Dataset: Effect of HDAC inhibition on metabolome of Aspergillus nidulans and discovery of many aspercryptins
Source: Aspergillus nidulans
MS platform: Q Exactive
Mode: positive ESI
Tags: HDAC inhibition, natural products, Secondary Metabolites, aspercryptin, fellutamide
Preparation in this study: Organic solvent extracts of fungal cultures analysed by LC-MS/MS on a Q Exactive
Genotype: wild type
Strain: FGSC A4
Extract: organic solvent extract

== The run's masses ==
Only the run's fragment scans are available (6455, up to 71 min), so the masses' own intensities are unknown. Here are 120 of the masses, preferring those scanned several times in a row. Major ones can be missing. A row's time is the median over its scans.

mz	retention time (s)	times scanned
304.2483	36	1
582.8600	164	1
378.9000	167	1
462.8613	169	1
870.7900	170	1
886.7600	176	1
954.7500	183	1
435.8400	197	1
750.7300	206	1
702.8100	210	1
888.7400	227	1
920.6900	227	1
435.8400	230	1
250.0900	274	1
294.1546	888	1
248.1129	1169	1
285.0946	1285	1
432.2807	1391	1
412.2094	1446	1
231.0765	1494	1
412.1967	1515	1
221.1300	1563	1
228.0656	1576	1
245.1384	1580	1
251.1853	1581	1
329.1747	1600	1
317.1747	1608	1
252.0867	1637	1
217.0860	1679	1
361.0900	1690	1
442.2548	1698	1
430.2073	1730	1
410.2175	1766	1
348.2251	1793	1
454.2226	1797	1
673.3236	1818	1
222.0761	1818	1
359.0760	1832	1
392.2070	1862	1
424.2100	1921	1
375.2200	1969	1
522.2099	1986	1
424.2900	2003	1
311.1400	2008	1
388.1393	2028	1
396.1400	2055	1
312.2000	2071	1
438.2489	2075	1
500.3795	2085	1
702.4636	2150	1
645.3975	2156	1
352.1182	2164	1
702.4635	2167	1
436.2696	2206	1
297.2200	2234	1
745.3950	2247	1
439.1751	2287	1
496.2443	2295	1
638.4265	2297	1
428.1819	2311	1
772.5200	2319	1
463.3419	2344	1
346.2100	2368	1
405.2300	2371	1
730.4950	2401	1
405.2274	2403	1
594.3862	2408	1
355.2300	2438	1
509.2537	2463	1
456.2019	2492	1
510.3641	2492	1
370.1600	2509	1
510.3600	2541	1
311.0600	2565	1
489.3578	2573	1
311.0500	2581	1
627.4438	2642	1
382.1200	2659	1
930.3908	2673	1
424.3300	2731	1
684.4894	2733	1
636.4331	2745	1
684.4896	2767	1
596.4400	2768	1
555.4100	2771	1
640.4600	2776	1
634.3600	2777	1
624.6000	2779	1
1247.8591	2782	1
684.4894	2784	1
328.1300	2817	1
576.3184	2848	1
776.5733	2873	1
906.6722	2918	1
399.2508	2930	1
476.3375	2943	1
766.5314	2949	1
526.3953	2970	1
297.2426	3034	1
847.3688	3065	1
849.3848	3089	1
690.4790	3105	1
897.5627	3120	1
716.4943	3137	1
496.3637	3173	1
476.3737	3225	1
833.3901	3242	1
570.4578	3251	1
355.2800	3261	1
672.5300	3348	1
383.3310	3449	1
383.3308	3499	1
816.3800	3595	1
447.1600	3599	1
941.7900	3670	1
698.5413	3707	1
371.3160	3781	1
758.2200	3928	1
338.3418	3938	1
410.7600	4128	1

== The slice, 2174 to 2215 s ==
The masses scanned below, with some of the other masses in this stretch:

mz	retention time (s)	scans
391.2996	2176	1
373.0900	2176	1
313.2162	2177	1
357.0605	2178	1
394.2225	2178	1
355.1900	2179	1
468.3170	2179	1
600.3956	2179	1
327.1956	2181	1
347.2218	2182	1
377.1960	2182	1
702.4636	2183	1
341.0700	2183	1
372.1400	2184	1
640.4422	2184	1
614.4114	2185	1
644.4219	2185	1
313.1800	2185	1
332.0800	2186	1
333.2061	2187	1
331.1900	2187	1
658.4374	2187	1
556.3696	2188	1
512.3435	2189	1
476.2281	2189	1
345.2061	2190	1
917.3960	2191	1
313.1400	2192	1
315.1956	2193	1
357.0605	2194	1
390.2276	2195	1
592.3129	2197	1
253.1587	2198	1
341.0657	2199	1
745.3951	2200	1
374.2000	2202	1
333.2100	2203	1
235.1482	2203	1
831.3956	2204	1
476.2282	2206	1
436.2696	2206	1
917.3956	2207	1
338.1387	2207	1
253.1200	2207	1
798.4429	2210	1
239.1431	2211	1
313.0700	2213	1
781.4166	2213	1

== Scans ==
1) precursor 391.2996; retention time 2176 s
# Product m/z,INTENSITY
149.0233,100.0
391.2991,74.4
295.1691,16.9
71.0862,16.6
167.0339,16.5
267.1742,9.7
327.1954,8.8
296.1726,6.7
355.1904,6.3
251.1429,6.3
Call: Small ions: 71.0862 C5H11+. Formula: undetermined. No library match.

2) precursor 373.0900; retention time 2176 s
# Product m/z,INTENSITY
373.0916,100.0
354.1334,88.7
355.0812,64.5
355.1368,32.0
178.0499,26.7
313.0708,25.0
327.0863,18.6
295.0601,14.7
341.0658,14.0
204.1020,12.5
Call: Ion formula probably C17H18NaO8+.

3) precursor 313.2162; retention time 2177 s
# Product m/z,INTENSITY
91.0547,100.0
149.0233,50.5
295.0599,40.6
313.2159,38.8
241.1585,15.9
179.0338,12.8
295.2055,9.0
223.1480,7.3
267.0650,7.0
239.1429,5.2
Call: Composition C21H29O2+; not identified further. (p = 0.95).
Fragment ions: 91.0547 C7H7+ | 223.1480 C17H19+ (C4H10O2 lost) | 239.1429 C17H19O+ (C4H10O lost) | 241.1585 C17H21O+ (C4H8O lost) | 295.2055 C21H27O+ (H2O lost) | 313.2159 C21H29O2+ (precursor)

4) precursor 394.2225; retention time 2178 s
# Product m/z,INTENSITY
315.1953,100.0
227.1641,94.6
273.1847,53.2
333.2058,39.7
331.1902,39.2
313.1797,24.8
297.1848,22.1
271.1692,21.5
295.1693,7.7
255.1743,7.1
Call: Ion C21H32NO6+, likely [M+NH4]+ of C21H28O6; structure open. (p = 0.96).
Fragment ions: 227.1641 C13H23O3+ | 255.1743 C18H23O+ | 271.1692 C18H23O2+ | 273.1847 C18H25O2+ | 295.1693 C20H23O2+ | 297.1848 C20H25O2+ | 313.1797 C20H25O3+ | 315.1953 C20H27O3+ (CH5NO3 lost) | 331.1902 C20H27O4+ (CH5NO2 lost) | 333.2058 C20H29O4+ (CH3NO2 lost)

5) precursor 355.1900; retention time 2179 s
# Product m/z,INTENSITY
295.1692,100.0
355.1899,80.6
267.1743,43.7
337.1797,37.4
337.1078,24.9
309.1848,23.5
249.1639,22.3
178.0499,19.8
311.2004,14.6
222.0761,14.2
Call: Composition C22H27O4+; not identified further. (p = 1.00).
Fragment ions: 249.1639 C19H21+ | 267.1743 C19H23O+ (C3H4O3 lost) | 295.1692 C20H23O2+ (C2H4O2 lost) | 309.1848 C21H25O2+ (CH2O2 lost) | 311.2004 C21H27O2+ (CO2 lost) | 337.1797 C22H25O3+ (H2O lost) | 355.1899 C22H27O4+ (precursor)

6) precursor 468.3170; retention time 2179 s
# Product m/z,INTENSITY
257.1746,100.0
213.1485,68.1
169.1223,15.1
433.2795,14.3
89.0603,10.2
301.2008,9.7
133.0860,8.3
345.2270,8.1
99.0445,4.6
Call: Mass differences fit H2O + NH3 to 433.2795. Tentative formulas, best first: C22H46NO9+ 0.77. Top candidate: [M+NH4]+ of C22H42O9. If C22H46NO9+: assigned product ions: 433.2795 C22H41O8+, 257.1746 C14H25O4+, 213.1485 C12H21O3+, 169.1223 C10H17O2+, 133.0860 C6H13O3+, 99.0445 C5H7O2+, 89.0603 C4H9O2+. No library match.

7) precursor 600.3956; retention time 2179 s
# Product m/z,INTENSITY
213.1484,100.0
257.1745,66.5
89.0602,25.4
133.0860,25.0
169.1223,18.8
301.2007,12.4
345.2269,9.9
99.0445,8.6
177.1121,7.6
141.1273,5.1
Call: Ion C28H58NO12+, likely [M+NH4]+ of C28H54O12; structure open. (p = 0.95).
Fragment ions: 89.0602 C4H9O2+ | 99.0445 C5H7O2+ | 133.0860 C6H13O3+ | 141.1273 C9H17O+ | 169.1223 C10H17O2+ | 177.1121 C8H17O4+ | 213.1484 C12H21O3+ | 257.1745 C14H25O4+ | 301.2007 C16H29O5+

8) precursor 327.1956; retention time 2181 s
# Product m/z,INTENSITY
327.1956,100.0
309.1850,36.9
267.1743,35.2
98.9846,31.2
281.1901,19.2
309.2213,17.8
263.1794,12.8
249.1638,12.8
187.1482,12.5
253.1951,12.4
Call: Composition C21H27O3+; not identified further. (p = 0.99).
Fragment ions: 187.1482 C14H19+ | 249.1638 C19H21+ (C2H6O3 lost) | 253.1951 C19H25+ (C2H2O3 lost) | 263.1794 C20H23+ (CH2O2 + H2O lost) | 267.1743 C19H23O+ (C2H4O2 lost) | 281.1901 C20H25O+ (CH2O2 lost) | 309.1850 C21H25O2+ (H2O lost) | 327.1956 C21H27O3+ (precursor)

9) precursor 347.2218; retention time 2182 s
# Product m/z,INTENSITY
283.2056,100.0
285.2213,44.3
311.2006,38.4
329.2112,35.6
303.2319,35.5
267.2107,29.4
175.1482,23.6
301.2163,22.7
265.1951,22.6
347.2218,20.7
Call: Ion C21H31O4+, likely [M+H]+ of C21H30O4; structure open. (p = 0.95).
Fragment ions: 175.1482 C13H19+ | 265.1951 C20H25+ | 267.2107 C20H27+ (CH4O4 lost) | 283.2056 C20H27O+ (CH2O2 + H2O lost) | 285.2213 C20H29O+ (CH2O3 lost) | 301.2163 C20H29O2+ (CH2O2 lost) | 303.2319 C20H31O2+ (CO2 lost) | 311.2006 C21H27O2+ (2 H2O lost) | 329.2112 C21H29O3+ (H2O lost) | 347.2218 C21H31O4+ (precursor)

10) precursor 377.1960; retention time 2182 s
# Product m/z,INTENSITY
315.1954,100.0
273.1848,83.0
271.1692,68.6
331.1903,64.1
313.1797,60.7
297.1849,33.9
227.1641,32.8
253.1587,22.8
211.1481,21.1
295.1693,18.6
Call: Ion C21H29O6+, likely [M+H]+ of C21H28O6; structure open. (p = 0.91).
Fragment ions: 211.1481 C16H19+ | 227.1641 C13H23O3+ | 253.1587 C18H21O+ | 271.1692 C18H23O2+ | 273.1848 C18H25O2+ | 295.1693 C20H23O2+ | 297.1849 C20H25O2+ (CH4O4 lost) | 313.1797 C20H25O3+ (CH2O2 + H2O lost) | 315.1954 C20H27O3+ (CH2O3 lost) | 331.1903 C20H27O4+ (CH2O2 lost)

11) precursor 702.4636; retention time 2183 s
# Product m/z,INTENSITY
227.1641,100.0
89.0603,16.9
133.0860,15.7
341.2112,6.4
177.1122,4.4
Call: Ion C33H68NO14+, likely [M+NH4]+ of C33H64O14; structure open. (p = 0.98).
Fragment ions: 89.0603 C4H9O2+ | 133.0860 C6H13O3+ | 177.1122 C8H17O4+ | 227.1641 C13H23O3+ | 341.2112 C22H29O3+

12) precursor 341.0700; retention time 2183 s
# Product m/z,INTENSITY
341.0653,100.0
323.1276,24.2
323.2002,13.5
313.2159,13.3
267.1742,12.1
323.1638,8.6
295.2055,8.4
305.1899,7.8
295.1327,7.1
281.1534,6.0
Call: Formula: undetermined. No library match.

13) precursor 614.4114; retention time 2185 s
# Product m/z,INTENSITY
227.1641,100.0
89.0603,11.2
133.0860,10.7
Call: Ion C29H60NO12+, likely [M+NH4]+ of C29H56O12; structure open. (p = 0.98).
Fragment ions: 89.0603 C4H9O2+ | 133.0860 C6H13O3+ | 227.1641 C13H23O3+

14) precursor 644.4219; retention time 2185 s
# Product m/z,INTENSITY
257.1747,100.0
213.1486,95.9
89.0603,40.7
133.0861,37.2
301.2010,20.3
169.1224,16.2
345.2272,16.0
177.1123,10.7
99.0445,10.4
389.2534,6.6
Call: Ion C30H62NO13+, likely [M+NH4]+ of C30H58O13; structure open. (p = 0.91).
Fragment ions: 89.0603 C4H9O2+ | 99.0445 C5H7O2+ | 133.0861 C6H13O3+ | 169.1224 C10H17O2+ | 177.1123 C8H17O4+ | 213.1486 C12H21O3+ | 257.1747 C14H25O4+ | 301.2010 C16H29O5+ | 345.2272 C18H33O6+

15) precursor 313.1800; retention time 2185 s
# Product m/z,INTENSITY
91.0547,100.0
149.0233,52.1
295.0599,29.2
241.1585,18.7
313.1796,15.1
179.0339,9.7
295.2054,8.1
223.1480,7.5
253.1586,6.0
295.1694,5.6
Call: Composition C20H25O3+; not identified further. (p = 1.00).
Fragment ions: 91.0547 C7H7+ | 149.0233 C8H5O3+ | 223.1480 C17H19+ (C3H6O3 lost) | 241.1585 C17H21O+ (C3H4O2 lost) | 253.1586 C18H21O+ (C2H4O2 lost) | 295.1694 C20H23O2+ (H2O lost) | 313.1796 C20H25O3+ (precursor)

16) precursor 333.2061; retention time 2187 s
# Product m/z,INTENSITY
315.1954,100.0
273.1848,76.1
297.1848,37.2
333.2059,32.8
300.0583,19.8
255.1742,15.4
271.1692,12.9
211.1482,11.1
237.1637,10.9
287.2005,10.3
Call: Ion C20H29O4+, likely [M+H]+ of C20H28O4; structure open. (p = 0.92).
Fragment ions: 211.1482 C16H19+ | 237.1637 C18H21+ | 255.1742 C18H23O+ (C2H6O3 lost) | 271.1692 C18H23O2+ (C2H6O2 lost) | 273.1848 C18H25O2+ (C2H4O2 lost) | 287.2005 C19H27O2+ (CH2O2 lost) | 297.1848 C20H25O2+ (2 H2O lost) | 315.1954 C20H27O3+ (H2O lost) | 333.2059 C20H29O4+ (precursor)

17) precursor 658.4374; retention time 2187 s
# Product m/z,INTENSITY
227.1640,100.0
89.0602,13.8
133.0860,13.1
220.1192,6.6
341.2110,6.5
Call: Ion C31H64NO13+, likely [M+NH4]+ of C31H60O13; structure open. (p = 0.98).
Chance of each structure for C31H60O13 [M+NH4]+: CC(=O)CCCCCCCCC(=O)OCCOCCOCCOCCOCCOCCOCCOCCOCCOCCO (in silico), p=0.13 | C=C(CCCCCCCCC(=O)O)OCCOCCOCCOCCOCCOCCOCCOCCOCCOCCO (in silico), p=0.04 | something else, p=0.83
Fragment ions: 89.0602 C4H9O2+ | 133.0860 C6H13O3+ | 220.1192 C9H18NO5+ | 227.1640 C13H23O3+ | 341.2110 C22H29O3+

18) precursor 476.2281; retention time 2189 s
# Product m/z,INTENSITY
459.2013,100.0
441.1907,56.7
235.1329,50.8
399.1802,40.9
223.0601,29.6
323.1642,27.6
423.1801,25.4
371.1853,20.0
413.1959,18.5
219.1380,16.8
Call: Ion C25H34NO8+, likely [M+NH4]+ of C25H30O8; structure open. (p = 0.95).
Fragment ions: 219.1380 C14H19O2+ | 223.0601 C11H11O5+ | 235.1329 C14H19O3+ | 323.1642 C21H23O3+ | 371.1853 C22H27O5+ | 399.1802 C23H27O6+ (C2H7NO2 lost) | 413.1959 C24H29O6+ (CH5NO2 lost) | 423.1801 C25H27O6+ (2 H2O + NH3 lost) | 441.1907 C25H29O7+ (H2O + NH3 lost) | 459.2013 C25H31O8+ (NH3 lost)

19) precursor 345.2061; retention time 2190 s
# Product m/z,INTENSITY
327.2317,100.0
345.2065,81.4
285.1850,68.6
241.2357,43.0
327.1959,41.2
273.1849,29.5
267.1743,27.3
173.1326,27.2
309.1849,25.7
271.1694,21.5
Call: Composition C21H29O4+; not identified further. (p = 1.00).
Fragment ions: 173.1326 C13H17+ | 267.1743 C19H23O+ (C2H6O3 lost) | 271.1694 C18H23O2+ (C3H6O2 lost) | 273.1849 C18H25O2+ (C3H4O2 lost) | 285.1850 C19H25O2+ (C2H4O2 lost) | 309.1849 C21H25O2+ (2 H2O lost) | 327.1959 C21H27O3+ (H2O lost) | 345.2065 C21H29O4+ (precursor)

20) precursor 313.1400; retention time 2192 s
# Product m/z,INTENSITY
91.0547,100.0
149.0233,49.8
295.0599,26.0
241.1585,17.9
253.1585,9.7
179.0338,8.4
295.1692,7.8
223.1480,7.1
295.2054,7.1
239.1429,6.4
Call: Small ions: 91.0547 C7H7+. Often a marker: 91.0547 (benzyl or tropylium); isomers are possible. Tentative formulas, best first: C14H21N2O6+ 0.10. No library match.

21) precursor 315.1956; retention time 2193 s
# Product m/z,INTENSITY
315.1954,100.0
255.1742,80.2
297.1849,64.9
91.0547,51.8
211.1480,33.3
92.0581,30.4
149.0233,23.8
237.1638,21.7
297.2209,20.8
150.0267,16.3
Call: Composition C20H27O3+; not identified further. (p = 1.00).
Fragment ions: 91.0547 C7H7+ | 149.0233 C8H5O3+ | 211.1480 C16H19+ | 237.1638 C18H21+ (C2H6O3 lost) | 255.1742 C18H23O+ (C2H4O2 lost) | 297.1849 C20H25O2+ (H2O lost) | 315.1954 C20H27O3+ (precursor)

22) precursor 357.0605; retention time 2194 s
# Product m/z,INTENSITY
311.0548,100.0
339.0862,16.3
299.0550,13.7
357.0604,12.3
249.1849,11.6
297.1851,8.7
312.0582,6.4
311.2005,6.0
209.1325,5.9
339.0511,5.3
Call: Mass differences fit CH2O2 to 311.0548. Tentative formulas, best first: C18H13O8+ 0.93. If C18H13O8+: assigned ions: 339.0511 C18H11O7+, 311.0548 C17H11O6+, 299.0550 C16H11O6+. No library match.

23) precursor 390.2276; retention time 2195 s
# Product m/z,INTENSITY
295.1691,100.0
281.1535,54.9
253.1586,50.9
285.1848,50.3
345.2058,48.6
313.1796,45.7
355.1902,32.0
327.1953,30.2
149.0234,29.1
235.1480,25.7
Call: Ion C22H32NO5+, likely [M+NH4]+ of C22H28O5; structure open. (p = 0.90).
Fragment ions: 149.0234 C8H5O3+ | 253.1586 C18H21O+ | 281.1535 C19H21O2+ | 285.1848 C19H25O2+ | 295.1691 C20H23O2+ | 313.1796 C20H25O3+ (C2H7NO2 lost) | 327.1953 C21H27O3+ (CH5NO2 lost) | 345.2058 C21H29O4+ (CH3NO lost) | 355.1902 C22H27O4+ (H2O + NH3 lost)

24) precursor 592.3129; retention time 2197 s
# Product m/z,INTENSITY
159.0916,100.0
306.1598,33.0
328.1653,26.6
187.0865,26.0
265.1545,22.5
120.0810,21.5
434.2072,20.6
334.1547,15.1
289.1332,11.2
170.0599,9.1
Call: Ion C32H42N5O6+, likely [M+H]+ of C32H41N5O6; structure open. (p = 1.00).
Fragment ions: 120.0810 C8H10N+ | 159.0916 C10H11N2+ | 170.0599 C11H8NO+ | 187.0865 C11H11N2O+ | 265.1545 C14H21N2O3+ | 306.1598 C19H20N3O+ | 328.1653 C18H22N3O3+ | 334.1547 C20H20N3O2+ | 434.2072 C25H28N3O4+

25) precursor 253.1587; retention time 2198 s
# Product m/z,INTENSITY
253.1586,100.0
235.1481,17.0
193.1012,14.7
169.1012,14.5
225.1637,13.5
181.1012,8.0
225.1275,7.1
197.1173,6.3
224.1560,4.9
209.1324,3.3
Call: Composition C18H21O+; not identified further. (p = 1.00).
Fragment ions: 169.1012 C13H13+ (C5H8O lost) | 181.1012 C14H13+ (C4H8O lost) | 193.1012 C15H13+ (C3H8O lost) | 209.1324 C16H17+ (C2H4O lost) | 224.1560 C17H20+• | 225.1275 C16H17O+ (C2H4 lost) | 225.1637 C17H21+ (CO lost) | 235.1481 C18H19+ (H2O lost) | 253.1586 C18H21O+ (precursor)

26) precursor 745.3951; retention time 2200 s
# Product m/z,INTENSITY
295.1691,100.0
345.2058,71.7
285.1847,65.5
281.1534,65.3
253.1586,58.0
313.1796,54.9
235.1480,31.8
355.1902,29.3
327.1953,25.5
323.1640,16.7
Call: Ion formula probably C44H57O10+. (p = 0.65).
Fragment ions: 235.1480 C18H19+ | 253.1586 C18H21O+ | 281.1534 C19H21O2+ | 285.1847 C19H25O2+ | 295.1691 C20H23O2+ | 313.1796 C20H25O3+ | 323.1640 C21H23O3+ | 327.1953 C21H27O3+ | 345.2058 C21H29O4+ | 355.1902 C22H27O4+

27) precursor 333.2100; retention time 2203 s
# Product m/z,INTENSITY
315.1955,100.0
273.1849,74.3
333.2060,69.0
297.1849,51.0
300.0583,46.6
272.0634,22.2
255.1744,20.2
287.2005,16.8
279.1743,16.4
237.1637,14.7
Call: Formula: undetermined. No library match.

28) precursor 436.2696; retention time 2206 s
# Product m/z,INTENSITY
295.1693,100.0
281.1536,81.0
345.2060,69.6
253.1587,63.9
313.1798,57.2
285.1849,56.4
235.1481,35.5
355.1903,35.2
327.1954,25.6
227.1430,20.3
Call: Ion C24H38NO6+, likely [M+NH4]+ of C24H34O6; structure open. (p = 0.96).
Fragment ions: 227.1430 C16H19O+ | 235.1481 C18H19+ | 285.1849 C19H25O2+ | 327.1954 C21H27O3+ | 345.2060 C21H29O4+ (C3H9NO2 lost) | 355.1903 C22H27O4+

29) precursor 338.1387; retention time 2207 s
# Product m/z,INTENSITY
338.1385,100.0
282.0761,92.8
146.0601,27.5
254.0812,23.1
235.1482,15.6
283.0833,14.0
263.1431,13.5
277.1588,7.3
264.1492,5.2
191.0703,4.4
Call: Composition C20H20NO4+; not identified further. (p = 0.98).
Fragment ions: 146.0601 C9H8NO+ | 191.0703 C11H11O3+ | 235.1482 C18H19+ | 254.0812 C15H12NO3+ (C5H8O lost) | 263.1431 C19H19O+ (CHNO3 lost) | 282.0761 C16H12NO4+ (C4H8 lost) | 283.0833 C16H13NO4+• | 338.1385 C20H20NO4+ (precursor)

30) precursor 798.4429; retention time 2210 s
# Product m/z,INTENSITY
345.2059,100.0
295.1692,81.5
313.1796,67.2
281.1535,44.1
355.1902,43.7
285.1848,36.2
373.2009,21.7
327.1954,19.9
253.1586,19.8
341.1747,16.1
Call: Ion formula probably C44H64NO12+. This ion alone may not settle the call. (p = 0.75).
Fragment ions: 253.1586 C18H21O+ | 281.1535 C19H21O2+ | 285.1848 C19H25O2+ | 295.1692 C20H23O2+ | 313.1796 C20H25O3+ | 327.1954 C21H27O3+ | 341.1747 C21H25O4+ | 345.2059 C21H29O4+ | 355.1902 C22H27O4+ | 373.2009 C22H29O5+

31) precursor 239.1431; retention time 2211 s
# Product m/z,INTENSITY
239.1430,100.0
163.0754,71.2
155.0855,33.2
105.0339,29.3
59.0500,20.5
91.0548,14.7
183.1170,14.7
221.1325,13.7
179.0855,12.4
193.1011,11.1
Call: Ion formula probably C17H19O+. (p = 0.65).
Fragment ions: 59.0500 C3H7O+ | 91.0548 C7H7+ | 105.0339 C7H5O+ | 155.0855 C12H11+ (C5H8O lost) | 179.0855 C14H11+ (C3H8O lost) | 183.1170 C14H15+ (C3H4O lost) | 193.1011 C15H13+ (C2H6O lost) | 221.1325 C17H17+ (H2O lost) | 239.1430 C17H19O+ (precursor)

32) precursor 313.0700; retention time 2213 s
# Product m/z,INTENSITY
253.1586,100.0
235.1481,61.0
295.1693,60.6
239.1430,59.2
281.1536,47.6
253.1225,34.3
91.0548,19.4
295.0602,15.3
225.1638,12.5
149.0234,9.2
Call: Ion formula probably C17H13O6+. This spectrum alone may not be enough to confirm it. Much of the strong signal is not assigned to this ion.

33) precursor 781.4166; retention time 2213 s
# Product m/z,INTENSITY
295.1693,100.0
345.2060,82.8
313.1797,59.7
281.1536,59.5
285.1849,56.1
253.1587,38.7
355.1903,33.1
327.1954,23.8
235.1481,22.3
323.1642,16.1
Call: Composition C44H61O12+; not identified further. (p = 0.93).
Fragment ions: 235.1481 C18H19+ | 253.1587 C18H21O+ | 281.1536 C19H21O2+ | 285.1849 C19H25O2+ | 295.1693 C20H23O2+ | 313.1797 C20H25O3+ | 323.1642 C21H23O3+ | 327.1954 C21H27O3+ | 345.2060 C21H29O4+ | 355.1903 C22H27O4+

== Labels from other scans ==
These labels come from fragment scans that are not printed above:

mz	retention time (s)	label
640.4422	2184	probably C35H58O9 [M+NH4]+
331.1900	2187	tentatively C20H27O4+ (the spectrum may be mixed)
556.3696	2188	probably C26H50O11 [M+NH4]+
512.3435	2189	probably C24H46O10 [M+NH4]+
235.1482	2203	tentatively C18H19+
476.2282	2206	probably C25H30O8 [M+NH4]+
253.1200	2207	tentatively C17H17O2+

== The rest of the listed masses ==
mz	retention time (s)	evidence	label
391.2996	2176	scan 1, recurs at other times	unlabelled (perhaps background, or a peak's tail)
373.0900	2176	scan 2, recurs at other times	tentatively C17H18NaO8+ (perhaps background, or a peak's tail)
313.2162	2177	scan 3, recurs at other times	C21H29O2+ (perhaps background, or a peak's tail)
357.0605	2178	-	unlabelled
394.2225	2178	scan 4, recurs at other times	probably C21H28O6 [M+NH4]+ (perhaps background, or a peak's tail)
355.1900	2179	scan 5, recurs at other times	C22H27O4+ (perhaps background, or a peak's tail)
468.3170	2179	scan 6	unlabelled
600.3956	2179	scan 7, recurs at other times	probably C28H54O12 [M+NH4]+ (perhaps background, or a peak's tail)
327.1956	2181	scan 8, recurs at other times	C21H27O3+ (perhaps background, or a peak's tail)
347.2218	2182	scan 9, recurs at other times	probably C21H30O4 [M+H]+ (perhaps background, or a peak's tail)
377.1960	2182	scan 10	probably C21H28O6 [M+H]+
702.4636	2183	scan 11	probably C33H64O14 [M+NH4]+
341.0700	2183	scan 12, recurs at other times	unlabelled (perhaps background, or a peak's tail)
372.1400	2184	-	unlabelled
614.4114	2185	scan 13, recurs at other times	probably C29H56O12 [M+NH4]+ (perhaps background, or a peak's tail)
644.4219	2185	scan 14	probably C30H58O13 [M+NH4]+
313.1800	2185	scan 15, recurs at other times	C20H25O3+ (perhaps background, or a peak's tail)
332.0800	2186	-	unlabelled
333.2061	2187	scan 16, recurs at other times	probably C20H28O4 [M+H]+ (perhaps background, or a peak's tail)
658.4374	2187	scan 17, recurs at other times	probably C31H60O13 [M+NH4]+ (perhaps background, or a peak's tail)
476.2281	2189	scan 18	probably C25H30O8 [M+NH4]+
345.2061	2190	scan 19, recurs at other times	C21H29O4+ (perhaps background, or a peak's tail)
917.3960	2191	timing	probably [2M+H]+ of the molecule that gives 476.2281 (C25H30O8)
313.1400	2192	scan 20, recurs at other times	unlabelled (perhaps background, or a peak's tail)
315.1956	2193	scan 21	C20H27O3+
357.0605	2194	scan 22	unlabelled
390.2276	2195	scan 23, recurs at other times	probably C22H28O5 [M+NH4]+ (perhaps background, or a peak's tail)
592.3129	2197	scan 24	probably C32H41N5O6 [M+H]+
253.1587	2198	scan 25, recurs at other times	C18H21O+ (perhaps background, or a peak's tail)
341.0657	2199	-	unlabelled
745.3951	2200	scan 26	tentatively C44H57O10+
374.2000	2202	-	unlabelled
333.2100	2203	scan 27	unlabelled
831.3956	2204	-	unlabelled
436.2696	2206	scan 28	probably C24H34O6 [M+NH4]+
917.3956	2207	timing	probably [2M+H]+ of the molecule that gives 476.2282 (C25H30O8)
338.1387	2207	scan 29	C20H20NO4+
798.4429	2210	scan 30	tentatively C44H64NO12+
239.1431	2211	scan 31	tentatively C17H19O+
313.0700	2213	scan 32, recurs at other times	tentatively C17H13O6+ (the spectrum may be mixed) (perhaps background, or a peak's tail)
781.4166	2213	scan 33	C44H61O12+

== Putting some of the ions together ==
- At 2189 s, 2 masses probably come from one molecule, C25H30O8: 476.2281 [M+NH4]+ and 917.3960 [2M+H]+.
- At 2206 s, 2 masses probably come from one molecule, C25H30O8: 476.2282 [M+NH4]+ and 917.3956 [2M+H]+.